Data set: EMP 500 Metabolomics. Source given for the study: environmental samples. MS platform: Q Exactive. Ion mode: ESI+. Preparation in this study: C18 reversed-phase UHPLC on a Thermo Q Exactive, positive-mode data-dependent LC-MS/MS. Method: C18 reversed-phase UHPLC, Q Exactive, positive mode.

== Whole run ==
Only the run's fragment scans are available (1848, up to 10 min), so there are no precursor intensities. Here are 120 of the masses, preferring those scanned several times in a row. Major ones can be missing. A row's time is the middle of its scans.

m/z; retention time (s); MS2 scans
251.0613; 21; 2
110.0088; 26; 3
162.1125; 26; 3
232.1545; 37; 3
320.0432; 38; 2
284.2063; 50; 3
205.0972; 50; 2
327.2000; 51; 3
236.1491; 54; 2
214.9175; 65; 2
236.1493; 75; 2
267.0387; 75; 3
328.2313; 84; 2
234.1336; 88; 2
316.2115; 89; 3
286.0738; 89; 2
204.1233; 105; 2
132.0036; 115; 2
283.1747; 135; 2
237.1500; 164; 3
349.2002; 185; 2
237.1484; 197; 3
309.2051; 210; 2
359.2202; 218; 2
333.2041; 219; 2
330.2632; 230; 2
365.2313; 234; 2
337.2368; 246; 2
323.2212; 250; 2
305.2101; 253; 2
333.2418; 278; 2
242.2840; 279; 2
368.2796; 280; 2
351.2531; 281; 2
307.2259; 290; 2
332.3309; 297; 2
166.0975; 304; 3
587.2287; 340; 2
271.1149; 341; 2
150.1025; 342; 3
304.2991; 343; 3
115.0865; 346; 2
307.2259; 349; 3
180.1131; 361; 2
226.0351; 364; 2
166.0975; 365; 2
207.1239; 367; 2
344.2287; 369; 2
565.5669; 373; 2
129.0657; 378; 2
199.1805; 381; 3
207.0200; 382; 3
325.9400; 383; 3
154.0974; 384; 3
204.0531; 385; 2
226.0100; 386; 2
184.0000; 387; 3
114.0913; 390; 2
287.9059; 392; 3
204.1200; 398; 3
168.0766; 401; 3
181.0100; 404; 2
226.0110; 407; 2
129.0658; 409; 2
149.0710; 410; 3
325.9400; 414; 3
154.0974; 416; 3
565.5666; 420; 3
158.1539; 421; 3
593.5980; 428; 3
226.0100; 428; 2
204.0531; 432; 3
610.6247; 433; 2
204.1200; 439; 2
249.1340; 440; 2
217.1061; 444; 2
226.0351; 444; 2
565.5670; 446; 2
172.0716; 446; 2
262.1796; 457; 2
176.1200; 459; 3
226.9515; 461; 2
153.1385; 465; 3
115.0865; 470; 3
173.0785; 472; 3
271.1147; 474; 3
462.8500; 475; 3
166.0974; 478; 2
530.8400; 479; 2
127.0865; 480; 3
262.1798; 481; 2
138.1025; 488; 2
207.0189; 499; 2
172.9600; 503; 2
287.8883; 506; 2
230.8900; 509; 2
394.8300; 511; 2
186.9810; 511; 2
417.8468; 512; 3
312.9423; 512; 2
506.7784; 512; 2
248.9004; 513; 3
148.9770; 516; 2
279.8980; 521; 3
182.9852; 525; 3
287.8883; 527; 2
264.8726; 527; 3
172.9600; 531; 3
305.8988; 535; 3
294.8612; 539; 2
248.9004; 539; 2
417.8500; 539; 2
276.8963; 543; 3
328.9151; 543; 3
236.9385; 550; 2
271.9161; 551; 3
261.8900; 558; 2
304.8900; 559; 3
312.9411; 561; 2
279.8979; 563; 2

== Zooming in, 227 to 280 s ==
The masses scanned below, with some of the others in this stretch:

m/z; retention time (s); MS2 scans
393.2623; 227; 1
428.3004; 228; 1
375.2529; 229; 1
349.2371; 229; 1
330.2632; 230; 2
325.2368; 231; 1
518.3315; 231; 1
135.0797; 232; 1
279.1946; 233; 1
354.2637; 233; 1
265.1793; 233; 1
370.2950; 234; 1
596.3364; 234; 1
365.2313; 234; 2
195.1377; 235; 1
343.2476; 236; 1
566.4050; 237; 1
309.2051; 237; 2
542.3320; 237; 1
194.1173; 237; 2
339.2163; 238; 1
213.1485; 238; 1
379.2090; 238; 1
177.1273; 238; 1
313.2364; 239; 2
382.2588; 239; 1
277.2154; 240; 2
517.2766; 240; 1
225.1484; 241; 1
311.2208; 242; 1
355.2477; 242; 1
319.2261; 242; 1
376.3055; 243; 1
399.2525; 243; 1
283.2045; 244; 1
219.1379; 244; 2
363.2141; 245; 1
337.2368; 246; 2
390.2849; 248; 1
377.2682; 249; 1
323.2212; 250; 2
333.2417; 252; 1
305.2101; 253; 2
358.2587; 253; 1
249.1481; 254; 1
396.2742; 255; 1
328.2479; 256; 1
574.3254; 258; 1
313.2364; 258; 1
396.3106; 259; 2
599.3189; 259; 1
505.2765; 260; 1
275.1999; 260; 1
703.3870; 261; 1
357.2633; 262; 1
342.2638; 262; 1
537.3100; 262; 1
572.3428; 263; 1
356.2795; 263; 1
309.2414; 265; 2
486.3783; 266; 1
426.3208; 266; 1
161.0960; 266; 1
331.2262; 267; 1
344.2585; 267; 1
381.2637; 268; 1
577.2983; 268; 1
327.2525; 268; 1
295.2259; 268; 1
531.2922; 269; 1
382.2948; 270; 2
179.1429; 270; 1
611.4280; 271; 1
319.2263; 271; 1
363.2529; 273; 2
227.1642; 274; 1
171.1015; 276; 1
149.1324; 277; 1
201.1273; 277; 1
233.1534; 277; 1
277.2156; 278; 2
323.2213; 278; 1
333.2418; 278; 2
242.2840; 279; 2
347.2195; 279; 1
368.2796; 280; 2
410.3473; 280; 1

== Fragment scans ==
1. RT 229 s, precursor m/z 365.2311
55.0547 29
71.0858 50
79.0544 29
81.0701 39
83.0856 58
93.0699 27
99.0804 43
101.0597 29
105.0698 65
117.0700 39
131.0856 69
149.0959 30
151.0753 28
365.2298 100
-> The ion is C21H33O5+. Confidence 1.00.
Peak assignments: 365.2298 = precursor | 151.0753 = C9H11O2+ | 149.0959 = C10H13O+ | 131.0856 = C10H11+ | 117.0700 = C9H9+ | 105.0698 = C8H9+ | 101.0597 = C5H9O2+ | 99.0804 = C6H11O+ | 93.0699 = C7H9+ | 83.0856 = C6H11+ | 81.0701 = C6H9+ | 79.0544 = C6H7+ | 71.0858 = C5H11+ | 55.0547 = C4H7+

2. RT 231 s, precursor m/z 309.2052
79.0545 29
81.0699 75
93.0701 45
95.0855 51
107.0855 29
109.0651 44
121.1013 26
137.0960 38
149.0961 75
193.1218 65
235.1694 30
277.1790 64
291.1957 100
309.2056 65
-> The ion is C18H29O4+. Confidence 1.00.
Peak assignments: 309.2056 = precursor | 291.1957 = C18H27O3+ loss of H2O | 277.1790 = C17H25O3+ loss of CH4O | 235.1694 = C15H23O2+ loss of C3H6O2 | 193.1218 = C12H17O2+ loss of C6H12O2 | 149.0961 = C10H13O+ loss of C8H16O3 | 137.0960 = C9H13O+ loss of C9H16O3 | 121.1013 = C9H13+ loss of C9H16O4 | 109.0651 = C7H9O+ | 107.0855 = C8H11+ | 95.0855 = C7H11+ | 93.0701 = C7H9+ | 81.0699 = C6H9+ | 79.0545 = C6H7+

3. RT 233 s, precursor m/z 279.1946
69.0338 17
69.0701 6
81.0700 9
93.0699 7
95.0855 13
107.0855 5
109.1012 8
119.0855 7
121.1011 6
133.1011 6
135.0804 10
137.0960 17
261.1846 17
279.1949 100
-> The ion is C17H27O3+. Confidence 0.99.
Peak assignments: 279.1949 = precursor | 261.1846 = C17H25O2+ loss of H2O | 137.0960 = C9H13O+ loss of C8H14O2 | 135.0804 = C9H11O+ loss of C8H16O2 | 133.1011 = C10H13+ loss of C7H14O3 | 121.1011 = C9H13+ loss of C8H14O3 | 119.0855 = C9H11+ loss of C8H16O3 | 109.1012 = C8H13+ loss of C9H14O3 | 107.0855 = C8H11+ loss of C9H16O3 | 95.0855 = C7H11+ loss of C10H16O3 | 93.0699 = C7H9+ loss of C10H18O3 | 81.0700 = C6H9+ loss of C11H18O3 | 69.0701 = C5H9+ | 69.0338 = C4H5O+

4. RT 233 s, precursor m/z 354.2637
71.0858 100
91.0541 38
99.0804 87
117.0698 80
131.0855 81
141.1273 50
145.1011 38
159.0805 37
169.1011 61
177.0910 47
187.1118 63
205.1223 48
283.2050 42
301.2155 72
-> Ion C20H36NO4+, likely [M+NH4]+ of C20H32O4; structure open. Confidence 0.90.
Peak assignments: 301.2155 = C20H29O2+ loss of 2 H2O + NH3 | 283.2050 = C20H27O+ | 187.1118 = C13H15O+ | 177.0910 = C11H13O2+ | 169.1011 = C13H13+ | 159.0805 = C11H11O+ | 145.1011 = C11H13+ | 141.1273 = C9H17O+ | 131.0855 = C10H11+ | 117.0698 = C9H9+ | 99.0804 = C6H11O+ | 91.0541 = C7H7+ | 71.0858 = C5H11+

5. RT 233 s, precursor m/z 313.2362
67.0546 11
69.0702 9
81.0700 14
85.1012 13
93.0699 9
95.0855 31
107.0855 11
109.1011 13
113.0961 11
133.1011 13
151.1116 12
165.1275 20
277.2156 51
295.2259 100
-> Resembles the [M+H-H2O]+ spectrum of FA 18:2;O3 (m/z 311.2217); the precursor differs by +H2. (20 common, 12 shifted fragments) Ion formula C18H33O4+. The formula is firmer than the structure.
Peak assignments: 295.2259 = C18H31O3+ loss of H2O | 277.2156 = C18H29O2+ loss of 2 H2O | 165.1275 = C11H17O+ loss of C7H16O3 | 151.1116 = C10H15O+ loss of C8H18O3 | 133.1011 = C10H13+ | 113.0961 = C7H13O+ | 109.1011 = C8H13+ | 107.0855 = C8H11+ | 95.0855 = C7H11+ | 93.0699 = C7H9+ | 85.1012 = C6H13+ | 81.0700 = C6H9+ | 69.0702 = C5H9+ | 67.0546 = C5H7+

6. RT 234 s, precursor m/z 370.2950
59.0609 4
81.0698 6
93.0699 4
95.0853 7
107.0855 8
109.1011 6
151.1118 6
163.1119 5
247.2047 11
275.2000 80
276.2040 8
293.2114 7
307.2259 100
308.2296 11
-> Ion C21H40NO4+, likely [M+NH4]+ of C21H36O4; structure open. Confidence 0.75.
Peak assignments: 307.2259 = C19H31O3+ | 293.2114 = C18H29O3+ | 275.2000 = C18H27O2+ | 163.1119 = C11H15O+ | 151.1118 = C10H15O+ | 109.1011 = C8H13+ | 107.0855 = C8H11+ | 95.0853 = C7H11+ | 93.0699 = C7H9+ | 81.0698 = C6H9+

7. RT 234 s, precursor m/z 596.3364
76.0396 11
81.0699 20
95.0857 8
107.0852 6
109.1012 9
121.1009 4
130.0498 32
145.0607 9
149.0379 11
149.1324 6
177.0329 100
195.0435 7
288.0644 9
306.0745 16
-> Tentative composition C30H50N3O7S+. Confidence 0.83.
Peak assignments: 149.1324 = C11H17+ | 145.0607 = C5H9N2O3+ | 130.0498 = C5H8NO3+ | 121.1009 = C9H13+ | 109.1012 = C8H13+ | 107.0852 = C8H11+ | 95.0857 = C7H11+ | 81.0699 = C6H9+ | 76.0396 = C2H6NO2+

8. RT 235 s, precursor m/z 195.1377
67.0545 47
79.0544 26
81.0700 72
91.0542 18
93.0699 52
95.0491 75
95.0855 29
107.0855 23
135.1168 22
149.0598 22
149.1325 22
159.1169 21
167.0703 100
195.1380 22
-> The ion is C12H19O2+. Confidence 1.00.
Peak assignments: 195.1380 = precursor | 159.1169 = C12H15+ loss of 2 H2O | 149.1325 = C11H17+ loss of CH2O2 | 135.1168 = C10H15+ loss of C2H4O2 | 107.0855 = C8H11+ loss of C4H8O2 | 95.0855 = C7H11+ loss of C5H8O2 | 95.0491 = C6H7O+ loss of C6H12O | 93.0699 = C7H9+ loss of C5H10O2 | 91.0542 = C7H7+ loss of C5H12O2 | 81.0700 = C6H9+ loss of C6H10O2 | 79.0544 = C6H7+ loss of C6H12O2 | 67.0545 = C5H7+ loss of C7H12O2

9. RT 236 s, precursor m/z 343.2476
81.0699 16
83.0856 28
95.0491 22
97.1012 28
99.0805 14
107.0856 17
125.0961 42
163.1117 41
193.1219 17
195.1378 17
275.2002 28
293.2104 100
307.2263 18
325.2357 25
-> A weak lead: FA 18:2;O3 methyl ester, C19H34O5, [M+H]+. Confidence 0.53.
Peak assignments: 325.2357 = C19H33O4+ loss of H2O | 307.2263 = C19H31O3+ loss of 2 H2O | 293.2104 = C18H29O3+ | 275.2002 = C18H27O2+ | 195.1378 = C12H19O2+ loss of C7H16O3 | 163.1117 = C11H15O+ | 125.0961 = C8H13O+ | 107.0856 = C8H11+ | 99.0805 = C6H11O+ | 97.1012 = C7H13+ | 95.0491 = C6H7O+ | 83.0856 = C6H11+ | 81.0699 = C6H9+

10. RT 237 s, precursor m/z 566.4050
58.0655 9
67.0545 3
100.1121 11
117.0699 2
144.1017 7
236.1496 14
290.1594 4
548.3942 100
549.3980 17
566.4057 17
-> Ion C32H56NO7+, likely [M+H]+ of C32H55NO7; structure open. Confidence 0.81.
Peak assignments: 566.4057 = precursor | 548.3942 = C32H54NO6+ loss of H2O | 290.1594 = C13H24NO6+ | 236.1496 = C10H22NO5+ | 144.1017 = C7H14NO2+ | 100.1121 = C6H14N+ | 58.0655 = C3H8N+

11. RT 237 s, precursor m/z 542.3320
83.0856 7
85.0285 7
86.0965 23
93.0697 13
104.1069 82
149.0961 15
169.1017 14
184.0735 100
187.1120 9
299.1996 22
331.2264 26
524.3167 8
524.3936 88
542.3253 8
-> Small ions: 169.1017 C13H13+, 104.1069 C5H14NO+, 93.0697 C7H9+, 86.0965 C5H12N+, 85.0285 C4H5O2+, 83.0856 C6H11+. Often a marker: 104.1069 (choline); isomers are possible. No confident formula. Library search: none.

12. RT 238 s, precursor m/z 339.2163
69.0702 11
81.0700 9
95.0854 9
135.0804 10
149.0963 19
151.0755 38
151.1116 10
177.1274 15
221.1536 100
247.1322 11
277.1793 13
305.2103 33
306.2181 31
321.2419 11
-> Tentative composition C19H31O5+. Confidence 0.58.
Peak assignments: 277.1793 = C17H25O3+ loss of C2H6O2 | 221.1536 = C14H21O2+ loss of C5H10O3 | 177.1274 = C12H17O+ loss of C7H14O4 | 151.1116 = C10H15O+ loss of C9H16O4 | 151.0755 = C9H11O2+ loss of C10H20O3 | 149.0963 = C10H13O+ loss of C9H18O4 | 135.0804 = C9H11O+ | 95.0854 = C7H11+ | 81.0700 = C6H9+ | 69.0702 = C5H9+

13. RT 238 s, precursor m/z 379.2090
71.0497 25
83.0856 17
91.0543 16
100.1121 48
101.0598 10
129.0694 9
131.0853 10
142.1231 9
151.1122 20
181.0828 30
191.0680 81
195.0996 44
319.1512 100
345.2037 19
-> Tentative composition C19H32NaO6+. Another ion of the same compound would help confirm this. Confidence 0.52.
Peak assignments: 319.1512 = C16H24NaO5+ loss of C3H8O | 195.0996 = C9H16NaO3+ loss of C10H16O3 | 191.0680 = C9H12NaO3+ loss of C10H20O3 | 181.0828 = C8H14NaO3+ loss of C11H18O3 | 151.1122 = C10H15O+ | 131.0853 = C10H11+ | 129.0694 = C10H9+ | 101.0598 = C5H9O2+ | 91.0543 = C7H7+ | 83.0856 = C6H11+ | 71.0497 = C4H7O+

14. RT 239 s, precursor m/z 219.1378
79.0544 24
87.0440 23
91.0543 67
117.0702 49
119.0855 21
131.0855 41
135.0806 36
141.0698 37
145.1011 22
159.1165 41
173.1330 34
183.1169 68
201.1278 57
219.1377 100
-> The ion is C14H19O2+. Confidence 1.00.
Peak assignments: 219.1377 = precursor | 201.1278 = C14H17O+ loss of H2O | 183.1169 = C14H15+ loss of 2 H2O | 173.1330 = C13H17+ loss of CH2O2 | 159.1165 = C12H15+ loss of C2H4O2 | 145.1011 = C11H13+ loss of C3H6O2 | 141.0698 = C11H9+ | 135.0806 = C9H11O+ loss of C5H8O | 131.0855 = C10H11+ loss of C4H8O2 | 119.0855 = C9H11+ loss of C5H8O2 | 117.0702 = C9H9+ loss of C5H10O2 | 91.0543 = C7H7+ loss of C7H12O2 | 87.0440 = C4H7O2+ loss of C10H12 | 79.0544 = C6H7+ loss of C8H12O2

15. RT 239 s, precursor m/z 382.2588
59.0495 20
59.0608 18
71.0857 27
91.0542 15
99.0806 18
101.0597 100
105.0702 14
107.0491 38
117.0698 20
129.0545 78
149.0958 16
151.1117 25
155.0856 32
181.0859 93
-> Formula candidates: C21H36NO5+, score 0.71. Assuming C21H36NO5+: assigned product ions: 181.0859 C10H13O3+, 155.0856 C12H11+, 151.1117 C10H15O+, 149.0958 C10H13O+, 129.0545 C6H9O3+, 117.0698 C9H9+, 107.0491 C7H7O+, 105.0702 C8H9+, 101.0597 C5H9O2+, 99.0806 C6H11O+, 91.0542 C7H7+, 71.0857 C5H11+, 59.0495 C3H7O+. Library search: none.

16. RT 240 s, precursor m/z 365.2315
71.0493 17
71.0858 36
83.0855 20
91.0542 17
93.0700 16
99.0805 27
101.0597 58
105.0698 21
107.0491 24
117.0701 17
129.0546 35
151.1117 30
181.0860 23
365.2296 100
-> Comes out with scan 9, and the two masses fit one molecule, C19H34O5, as [M+H]+ there and [M+Na]+ here. From this scan alone: Ion C21H33O5+, likely [M+H]+ of C21H32O5; structure open. Confidence 0.79. Class: Fatty Acyls.
Peak assignments: 365.2296 = precursor | 181.0860 = C10H13O3+ loss of C11H20O2 | 151.1117 = C10H15O+ | 129.0546 = C6H9O3+ | 117.0701 = C9H9+ | 107.0491 = C7H7O+ | 105.0698 = C8H9+ | 101.0597 = C5H9O2+ | 99.0805 = C6H11O+ | 93.0700 = C7H9+ | 91.0542 = C7H7+ | 83.0855 = C6H11+ | 71.0858 = C5H11+ | 71.0493 = C4H7O+

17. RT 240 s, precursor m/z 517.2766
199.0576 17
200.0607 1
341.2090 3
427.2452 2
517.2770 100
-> Ion C27H42NaO8+, likely [M+Na]+ of C27H42O8; structure open. Confidence 0.99. Class: Prenol lipids.
Peak assignments: 517.2770 = precursor | 199.0576 = C7H12NaO5+

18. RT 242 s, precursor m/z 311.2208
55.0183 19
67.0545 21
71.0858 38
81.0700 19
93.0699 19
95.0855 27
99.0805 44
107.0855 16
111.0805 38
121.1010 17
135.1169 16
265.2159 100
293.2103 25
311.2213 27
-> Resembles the [M+H-2H2O]+ spectrum of bempedoic acid (CC(C)(CCCCCC(O)CCCCCC(C)(C)C(=O)O)C(=O)O, m/z 309.2424); the precursor differs by +O -CH2. (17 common, 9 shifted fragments) Ion formula C18H31O4+. The formula is firmer than the structure.
Peak assignments: 311.2213 = precursor | 293.2103 = C18H29O3+ loss of H2O | 265.2159 = C17H29O2+ loss of CH2O2 | 135.1169 = C10H15+ loss of C8H16O4 | 121.1010 = C9H13+ loss of C9H18O4 | 111.0805 = C7H11O+ | 107.0855 = C8H11+ | 99.0805 = C6H11O+ | 95.0855 = C7H11+ | 93.0699 = C7H9+ | 81.0700 = C6H9+ | 67.0545 = C5H7+

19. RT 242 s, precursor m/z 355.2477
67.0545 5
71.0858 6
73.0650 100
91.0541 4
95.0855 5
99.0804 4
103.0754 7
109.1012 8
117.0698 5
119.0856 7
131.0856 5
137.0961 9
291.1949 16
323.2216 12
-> Ion C20H35O5+, likely [M+H]+ of C20H34O5; structure open. Confidence 0.81.
Peak assignments: 323.2216 = C19H31O4+ loss of CH4O | 291.1949 = C18H27O3+ | 137.0961 = C9H13O+ | 131.0856 = C10H11+ | 119.0856 = C9H11+ | 117.0698 = C9H9+ | 109.1012 = C8H13+ | 103.0754 = C5H11O2+ | 99.0804 = C6H11O+ | 95.0855 = C7H11+ | 91.0541 = C7H7+ | 73.0650 = C4H9O+ | 71.0858 = C5H11+ | 67.0545 = C5H7+

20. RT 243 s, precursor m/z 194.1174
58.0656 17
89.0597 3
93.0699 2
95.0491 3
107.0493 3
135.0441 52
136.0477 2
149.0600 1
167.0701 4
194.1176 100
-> Ion C11H16NO2+, likely [M]+ of C11H16NO2; structure open. Confidence 0.87.
Peak assignments: 194.1176 = precursor | 135.0441 = C8H7O2+ loss of C3H9N | 107.0493 = C7H7O+ loss of C4H9NO | 95.0491 = C6H7O+ loss of C5H9NO | 58.0656 = C3H8N+ loss of C8H8O2
Structure candidates for C11H16NO2 [M]+, most likely first: (4-carboxyphenyl)methyl-trimethylazanium, C[N+](C)(C)Cc1ccc(C(=O)O)cc1 (0.57) | (3-carboxyphenyl)methyl-trimethylazanium, C[N+](C)(C)Cc1cccc(C(=O)O)c1 (0.06) | not listed (0.37)

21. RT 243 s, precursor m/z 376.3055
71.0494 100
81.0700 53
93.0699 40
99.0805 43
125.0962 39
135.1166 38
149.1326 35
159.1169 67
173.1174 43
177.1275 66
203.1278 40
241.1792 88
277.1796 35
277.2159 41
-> Ion C20H42NO5+, likely [M+NH4]+ of C20H38O5; structure open. This scan alone may not settle the call. Confidence 0.83.
Peak assignments: 277.2159 = C18H29O2+ | 203.1278 = C10H19O4+ loss of C10H23NO | 177.1275 = C12H17O+ | 173.1174 = C9H17O3+ | 159.1169 = C12H15+ | 149.1326 = C11H17+ | 135.1166 = C10H15+ | 125.0962 = C8H13O+ | 99.0805 = C6H11O+ | 93.0699 = C7H9+ | 81.0700 = C6H9+ | 71.0494 = C4H7O+

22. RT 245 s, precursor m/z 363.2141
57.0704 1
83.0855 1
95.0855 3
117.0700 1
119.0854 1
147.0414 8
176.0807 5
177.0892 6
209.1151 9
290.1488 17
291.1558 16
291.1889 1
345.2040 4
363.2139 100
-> Tentative composition C19H32NaO5+. Confidence 0.51.
Peak assignments: 363.2139 = precursor | 345.2040 = C19H30NaO4+ loss of H2O | 291.1558 = C15H24NaO4+ loss of C4H8O | 290.1488 = C15H23NaO4+• | 209.1151 = C10H18NaO3+ loss of C9H14O2 | 177.0892 = C9H14NaO2+ loss of C10H18O3 | 147.0414 = C7H8NaO2+ | 119.0854 = C9H11+ | 117.0700 = C9H9+ | 95.0855 = C7H11+ | 83.0855 = C6H11+ | 57.0704 = C4H9+

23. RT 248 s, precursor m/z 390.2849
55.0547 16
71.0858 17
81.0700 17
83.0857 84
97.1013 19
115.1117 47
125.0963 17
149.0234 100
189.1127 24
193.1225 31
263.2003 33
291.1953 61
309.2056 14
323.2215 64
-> Tentative composition C20H40NO6+. Confidence 0.83.
Peak assignments: 323.2215 = C19H31O4+ | 309.2056 = C18H29O4+ | 291.1953 = C18H27O3+ | 263.2003 = C17H27O2+ | 193.1225 = C12H17O2+ | 189.1127 = C9H17O4+ | 149.0234 = C8H5O3+ | 125.0963 = C8H13O+ | 115.1117 = C7H15O+ | 97.1013 = C7H13+ | 83.0857 = C6H11+ | 81.0700 = C6H9+ | 71.0858 = C5H11+ | 55.0547 = C4H7+

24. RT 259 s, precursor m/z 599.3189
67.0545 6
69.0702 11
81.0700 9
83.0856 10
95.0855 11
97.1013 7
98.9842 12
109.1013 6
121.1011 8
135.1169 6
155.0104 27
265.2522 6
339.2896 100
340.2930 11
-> [M+H]+ of LPI 18:1, C27H51O12P. Confidence 0.96.
Peak assignments: 339.2896 = C21H39O3+ | 265.2522 = C18H33O+ | 155.0104 = C3H8O5P+ | 135.1169 = C10H15+ | 121.1011 = C9H13+ | 109.1013 = C8H13+ | 98.9842 = H4O4P+ | 97.1013 = C7H13+ | 95.0855 = C7H11+ | 83.0856 = C6H11+ | 81.0700 = C6H9+ | 69.0702 = C5H9+ | 67.0545 = C5H7+

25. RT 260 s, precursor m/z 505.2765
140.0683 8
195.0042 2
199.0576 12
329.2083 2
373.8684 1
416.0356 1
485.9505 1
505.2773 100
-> Ion C26H42NaO8+, likely [M+Na]+ of C26H42O8; structure open. Confidence 0.96.
Peak assignments: 505.2773 = precursor | 329.2083 = C19H30NaO3+ loss of C7H12O5 | 199.0576 = C7H12NaO5+

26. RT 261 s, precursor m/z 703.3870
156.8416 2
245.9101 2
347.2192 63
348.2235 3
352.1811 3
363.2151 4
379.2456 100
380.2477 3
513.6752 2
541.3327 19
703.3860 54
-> Tentative composition C43H51N4O5+. Confidence 0.51.
Peak assignments: 703.3860 = precursor | 541.3327 = C37H41N4+ loss of C6H10O5 | 347.2192 = C19H29N3O3+•
Structure candidates for C43H50N4O5 [M+H]+, most likely first: COC(=O)C1=C2Nc3ccccc3C23CCN2CC4(CC5CC67CCOC6CCN6CCC8(c9cccc(OC)c9N(C4)C58)C67)C4OCCC4(C1)C23 (0.16) | not listed (0.84)

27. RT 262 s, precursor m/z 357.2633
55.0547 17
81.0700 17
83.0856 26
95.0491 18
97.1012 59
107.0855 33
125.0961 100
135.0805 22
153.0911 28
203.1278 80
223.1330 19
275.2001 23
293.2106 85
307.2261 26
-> Ion C20H37O5+, likely [M+H]+ of C20H36O5; structure open. Confidence 0.96. Class: Fatty Acyls.
Peak assignments: 307.2261 = C19H31O3+ | 293.2106 = C18H29O3+ | 275.2001 = C18H27O2+ | 203.1278 = C10H19O4+ loss of C10H18O | 153.0911 = C9H13O2+ | 135.0805 = C9H11O+ | 125.0961 = C8H13O+ | 107.0855 = C8H11+ | 97.1012 = C7H13+ | 95.0491 = C6H7O+ | 83.0856 = C6H11+ | 81.0700 = C6H9+ | 55.0547 = C4H7+

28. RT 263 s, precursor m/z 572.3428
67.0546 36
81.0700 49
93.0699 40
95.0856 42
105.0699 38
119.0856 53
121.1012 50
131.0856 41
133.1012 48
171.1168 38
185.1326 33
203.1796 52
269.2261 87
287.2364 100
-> Ion C29H50NO10+, likely [M+NH4]+ of C29H46O10; structure open. Confidence 0.98.
Peak assignments: 287.2364 = C20H31O+ | 269.2261 = C20H29+ | 203.1796 = C15H23+ | 185.1326 = C14H17+ | 171.1168 = C13H15+ | 133.1012 = C10H13+ | 131.0856 = C10H11+ | 121.1012 = C9H13+ | 119.0856 = C9H11+ | 105.0699 = C8H9+ | 95.0856 = C7H11+ | 93.0699 = C7H9+ | 81.0700 = C6H9+ | 67.0546 = C5H7+

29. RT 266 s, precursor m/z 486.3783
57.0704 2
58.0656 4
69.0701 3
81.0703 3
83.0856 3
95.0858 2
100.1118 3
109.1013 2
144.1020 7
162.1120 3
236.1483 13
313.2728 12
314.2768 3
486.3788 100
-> Level 3: LDGTS 17:1 | C27H51NO6 | [M+H]+.
Peak assignments: 486.3788 = precursor | 313.2728 = C19H37O3+ loss of C8H15NO3 | 236.1483 = C10H22NO5+ | 162.1120 = C7H16NO3+ | 144.1020 = C7H14NO2+ | 109.1013 = C8H13+ | 100.1118 = C6H14N+ | 95.0858 = C7H11+ | 83.0856 = C6H11+ | 81.0703 = C6H9+ | 69.0701 = C5H9+ | 58.0656 = C3H8N+ | 57.0704 = C4H9+

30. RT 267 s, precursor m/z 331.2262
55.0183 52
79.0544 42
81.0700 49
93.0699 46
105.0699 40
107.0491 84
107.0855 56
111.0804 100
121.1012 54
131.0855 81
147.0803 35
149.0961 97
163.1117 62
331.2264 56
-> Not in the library, but it fragments like Canrenoic acid (CC12CCC(=O)C=C1C=CC1C2CCC2(C)C1CCC2(O)CCC(=O)O) offset by -27.9949 = -CO. (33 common, 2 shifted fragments) So [M+H]+ of C21H30O3. The scaffold is a hypothesis.
Peak assignments: 331.2264 = precursor | 163.1117 = C11H15O+ loss of C10H16O2 | 149.0961 = C10H13O+ loss of C11H18O2 | 147.0803 = C10H11O+ loss of C11H20O2 | 131.0855 = C10H11+ | 121.1012 = C9H13+ | 107.0855 = C8H11+ | 107.0491 = C7H7O+ | 105.0699 = C8H9+ | 93.0699 = C7H9+ | 81.0700 = C6H9+ | 79.0544 = C6H7+ | 55.0183 = C3H3O+

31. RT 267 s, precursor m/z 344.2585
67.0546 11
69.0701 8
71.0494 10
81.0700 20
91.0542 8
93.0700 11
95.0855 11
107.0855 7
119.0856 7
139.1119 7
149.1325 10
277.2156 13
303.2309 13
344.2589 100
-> The ion is C22H34NO2+. Confidence 0.96.
Peak assignments: 344.2589 = precursor | 303.2309 = C20H31O2+ loss of C2H3N | 277.2156 = C18H29O2+ loss of C4H5N | 149.1325 = C11H17+ loss of C11H17NO2 | 139.1119 = C9H15O+ | 119.0856 = C9H11+ | 107.0855 = C8H11+ | 95.0855 = C7H11+ | 93.0700 = C7H9+ | 91.0542 = C7H7+ | 81.0700 = C6H9+ | 71.0494 = C4H7O+ | 69.0701 = C5H9+ | 67.0546 = C5H7+

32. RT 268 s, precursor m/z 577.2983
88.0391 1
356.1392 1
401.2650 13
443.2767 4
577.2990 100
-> Elutes with scan 28, and together they fit one molecule, C29H46O10, as [M+NH4]+ there and [M+Na]+ here. Likely CC(CC(=O)O)C1CCC2C3C(O)CC4CC(OC5OC(C(=O)O)C(O)C(O)C5O)CCC4(C)C3CCC12C or a close isomer (C29H46O10, [M+Na]+). Confidence 0.75. Class: Steroids and steroid derivatives. This scan alone may not settle the call.
Peak assignments: 577.2990 = precursor | 401.2650 = C23H38NaO4+ loss of C6H8O6

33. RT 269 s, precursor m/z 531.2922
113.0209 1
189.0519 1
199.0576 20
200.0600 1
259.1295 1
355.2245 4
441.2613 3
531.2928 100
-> Ion C28H44NaO8+, likely [M+Na]+ of C28H44O8; structure open. Confidence 0.99. Class: Prenol lipids.
Peak assignments: 531.2928 = precursor | 199.0576 = C7H12NaO5+

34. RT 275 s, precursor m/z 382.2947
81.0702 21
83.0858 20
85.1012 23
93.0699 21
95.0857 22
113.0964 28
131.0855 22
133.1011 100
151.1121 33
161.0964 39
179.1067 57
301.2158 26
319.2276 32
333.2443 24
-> Tentative composition C22H40NO4+. Confidence 0.81.
Peak assignments: 333.2443 = C21H33O3+ | 319.2276 = C20H31O3+ | 301.2158 = C20H29O2+ | 179.1067 = C11H15O2+ | 161.0964 = C11H13O+ | 151.1121 = C10H15O+ | 133.1011 = C10H13+ | 131.0855 = C10H11+ | 113.0964 = C7H13O+ | 95.0857 = C7H11+ | 93.0699 = C7H9+ | 85.1012 = C6H13+ | 83.0858 = C6H11+ | 81.0702 = C6H9+

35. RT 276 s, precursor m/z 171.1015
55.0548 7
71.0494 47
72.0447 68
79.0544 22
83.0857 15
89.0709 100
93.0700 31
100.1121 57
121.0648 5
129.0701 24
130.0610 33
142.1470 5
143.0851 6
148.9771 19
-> The ion is C9H15O3+. This scan alone may not settle the call.

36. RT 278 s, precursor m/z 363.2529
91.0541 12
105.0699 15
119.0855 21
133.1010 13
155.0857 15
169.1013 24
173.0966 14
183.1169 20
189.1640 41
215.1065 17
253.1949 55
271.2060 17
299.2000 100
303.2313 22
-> Ion C22H35O4+, likely [M+H]+ of C22H34O4; structure open. Confidence 0.72.
Peak assignments: 303.2313 = C20H31O2+ loss of C2H4O2 | 299.2000 = C20H27O2+ | 271.2060 = C19H27O+ loss of C3H8O3 | 253.1949 = C19H25+ | 189.1640 = C14H21+ loss of C8H14O4 | 183.1169 = C14H15+ | 173.0966 = C12H13O+ loss of C10H22O3 | 169.1013 = C13H13+ | 155.0857 = C12H11+ | 133.1010 = C10H13+ | 119.0855 = C9H11+ | 105.0699 = C8H9+ | 91.0541 = C7H7+

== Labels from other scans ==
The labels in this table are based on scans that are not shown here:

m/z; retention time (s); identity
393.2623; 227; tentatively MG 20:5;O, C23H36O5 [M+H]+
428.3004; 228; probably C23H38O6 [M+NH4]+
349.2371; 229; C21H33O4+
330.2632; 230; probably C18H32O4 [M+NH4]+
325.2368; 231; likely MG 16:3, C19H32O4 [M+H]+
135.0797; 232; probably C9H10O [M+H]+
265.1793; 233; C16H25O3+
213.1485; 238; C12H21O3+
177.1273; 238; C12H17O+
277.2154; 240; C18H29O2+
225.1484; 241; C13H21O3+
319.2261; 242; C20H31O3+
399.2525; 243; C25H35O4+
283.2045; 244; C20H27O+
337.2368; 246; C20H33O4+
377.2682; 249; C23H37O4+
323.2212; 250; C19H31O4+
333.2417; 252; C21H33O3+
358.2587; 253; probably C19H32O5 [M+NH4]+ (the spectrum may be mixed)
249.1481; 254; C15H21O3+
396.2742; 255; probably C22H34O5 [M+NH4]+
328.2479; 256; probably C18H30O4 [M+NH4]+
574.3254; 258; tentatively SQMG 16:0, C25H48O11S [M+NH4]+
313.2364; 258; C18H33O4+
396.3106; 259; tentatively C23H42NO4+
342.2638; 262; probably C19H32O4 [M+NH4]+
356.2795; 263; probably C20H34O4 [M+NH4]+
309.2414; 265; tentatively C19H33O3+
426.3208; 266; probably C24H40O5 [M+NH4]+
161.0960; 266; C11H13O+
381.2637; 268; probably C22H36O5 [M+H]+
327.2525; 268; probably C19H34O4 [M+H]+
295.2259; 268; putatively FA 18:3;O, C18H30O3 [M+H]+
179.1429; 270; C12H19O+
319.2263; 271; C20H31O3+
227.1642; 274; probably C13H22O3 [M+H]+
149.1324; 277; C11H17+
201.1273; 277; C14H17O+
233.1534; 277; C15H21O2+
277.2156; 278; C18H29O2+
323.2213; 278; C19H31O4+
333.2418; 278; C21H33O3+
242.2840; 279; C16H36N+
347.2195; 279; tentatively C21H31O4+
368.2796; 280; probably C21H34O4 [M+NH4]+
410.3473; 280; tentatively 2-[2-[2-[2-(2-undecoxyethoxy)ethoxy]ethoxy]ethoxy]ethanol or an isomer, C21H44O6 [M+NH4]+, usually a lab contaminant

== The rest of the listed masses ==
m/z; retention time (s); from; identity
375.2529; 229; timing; probably [M+H-H2O]+ of the molecule that gives 393.2623 (tentatively MG 20:5;O)
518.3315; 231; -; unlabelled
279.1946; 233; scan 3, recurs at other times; C17H27O3+ (perhaps background, or a peak's tail)
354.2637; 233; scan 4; probably C20H32O4 [M+NH4]+
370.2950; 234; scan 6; probably C21H36O4 [M+NH4]+
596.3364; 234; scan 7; tentatively C30H50N3O7S+
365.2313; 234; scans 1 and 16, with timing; probably C21H32O5 [M+H]+, though it may just be [M+Na]+ of the molecule that gives 343.2476 (tentatively FA 18:2;O3 methyl ester)
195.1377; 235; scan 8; C12H19O2+
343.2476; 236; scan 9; tentatively FA 18:2;O3 methyl ester, C19H34O5 [M+H]+
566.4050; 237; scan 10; probably C32H55NO7 [M+H]+
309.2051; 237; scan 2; C18H29O4+
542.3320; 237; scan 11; unlabelled
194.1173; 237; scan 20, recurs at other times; probably C11H16NO2 [M]+ (perhaps background, or a peak's tail)
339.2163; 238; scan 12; tentatively C19H31O5+
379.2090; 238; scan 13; tentatively C19H32NaO6+
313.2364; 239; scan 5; C18H33O4+
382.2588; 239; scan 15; unlabelled
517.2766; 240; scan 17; probably C27H42O8 [M+Na]+
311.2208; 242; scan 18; C18H31O4+
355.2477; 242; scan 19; probably C20H34O5 [M+H]+
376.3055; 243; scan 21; probably C20H38O5 [M+NH4]+
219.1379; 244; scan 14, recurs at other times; C14H19O2+ (perhaps background, or a peak's tail)
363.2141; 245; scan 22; tentatively C19H32NaO5+
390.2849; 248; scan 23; tentatively C20H40NO6+
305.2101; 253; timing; probably [M+H-2H2O]+ of the molecule that gives 358.2587 (C19H32O5)
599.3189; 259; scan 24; LPI 18:1, C27H51O12P [M+H]+
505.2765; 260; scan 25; probably C26H42O8 [M+Na]+
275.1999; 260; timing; probably [M+H-2H2O]+ of the molecule that gives 328.2479 (C18H30O4)
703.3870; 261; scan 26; tentatively C43H51N4O5+
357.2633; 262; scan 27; probably C20H36O5 [M+H]+
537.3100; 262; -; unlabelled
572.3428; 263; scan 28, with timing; probably [M+NH4]+ of the molecule that gives 577.2983 (C29H46O10)
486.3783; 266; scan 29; LDGTS 17:1, C27H51NO6 [M+H]+
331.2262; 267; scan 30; probably C21H30O3 [M+H]+
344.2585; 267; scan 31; C22H34NO2+
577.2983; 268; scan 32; likely CC(CC(=O)O)C1CCC2C3C(O)CC4CC(OC5OC(C(=O)O)C(O)C(O)C5O)CCC4(C)C3CCC12C or an isomer, C29H46O10 [M+Na]+
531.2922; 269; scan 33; probably C28H44O8 [M+Na]+
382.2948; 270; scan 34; tentatively C22H40NO4+
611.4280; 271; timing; probably [2M+Na]+ of the molecule that gives 295.2259 (putatively FA 18:3;O)
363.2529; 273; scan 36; probably C22H34O4 [M+H]+
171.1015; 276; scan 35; probably C9H15O3+

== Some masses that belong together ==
- At 227 s, 2 masses probably come from one molecule, tentatively MG 20:5;O (C23H36O5): 393.2623 [M+H]+ and 375.2529 [M+H-H2O]+.
- At 253 s, 2 masses probably come from one molecule, C19H32O5: 358.2587 [M+NH4]+ and 305.2101 [M+H-2H2O]+.
- At 256 s, 2 masses probably come from one molecule, C18H30O4: 328.2479 [M+NH4]+ and 275.1999 [M+H-2H2O]+.
- At 268 s, 2 masses probably come from one molecule, likely CC(CC(=O)O)C1CCC2C3C(O)CC4CC(OC5OC(C(=O)O)C(O)C(O)C5O)CCC4(C)C3CCC12C or an isomer (C29H46O10): 577.2983 [M+Na]+ and 572.3428 [M+NH4]+.
- At 268 s, 2 masses probably come from one molecule, putatively FA 18:3;O (C18H30O3): 295.2259 [M+H]+ and 611.4280 [2M+Na]+.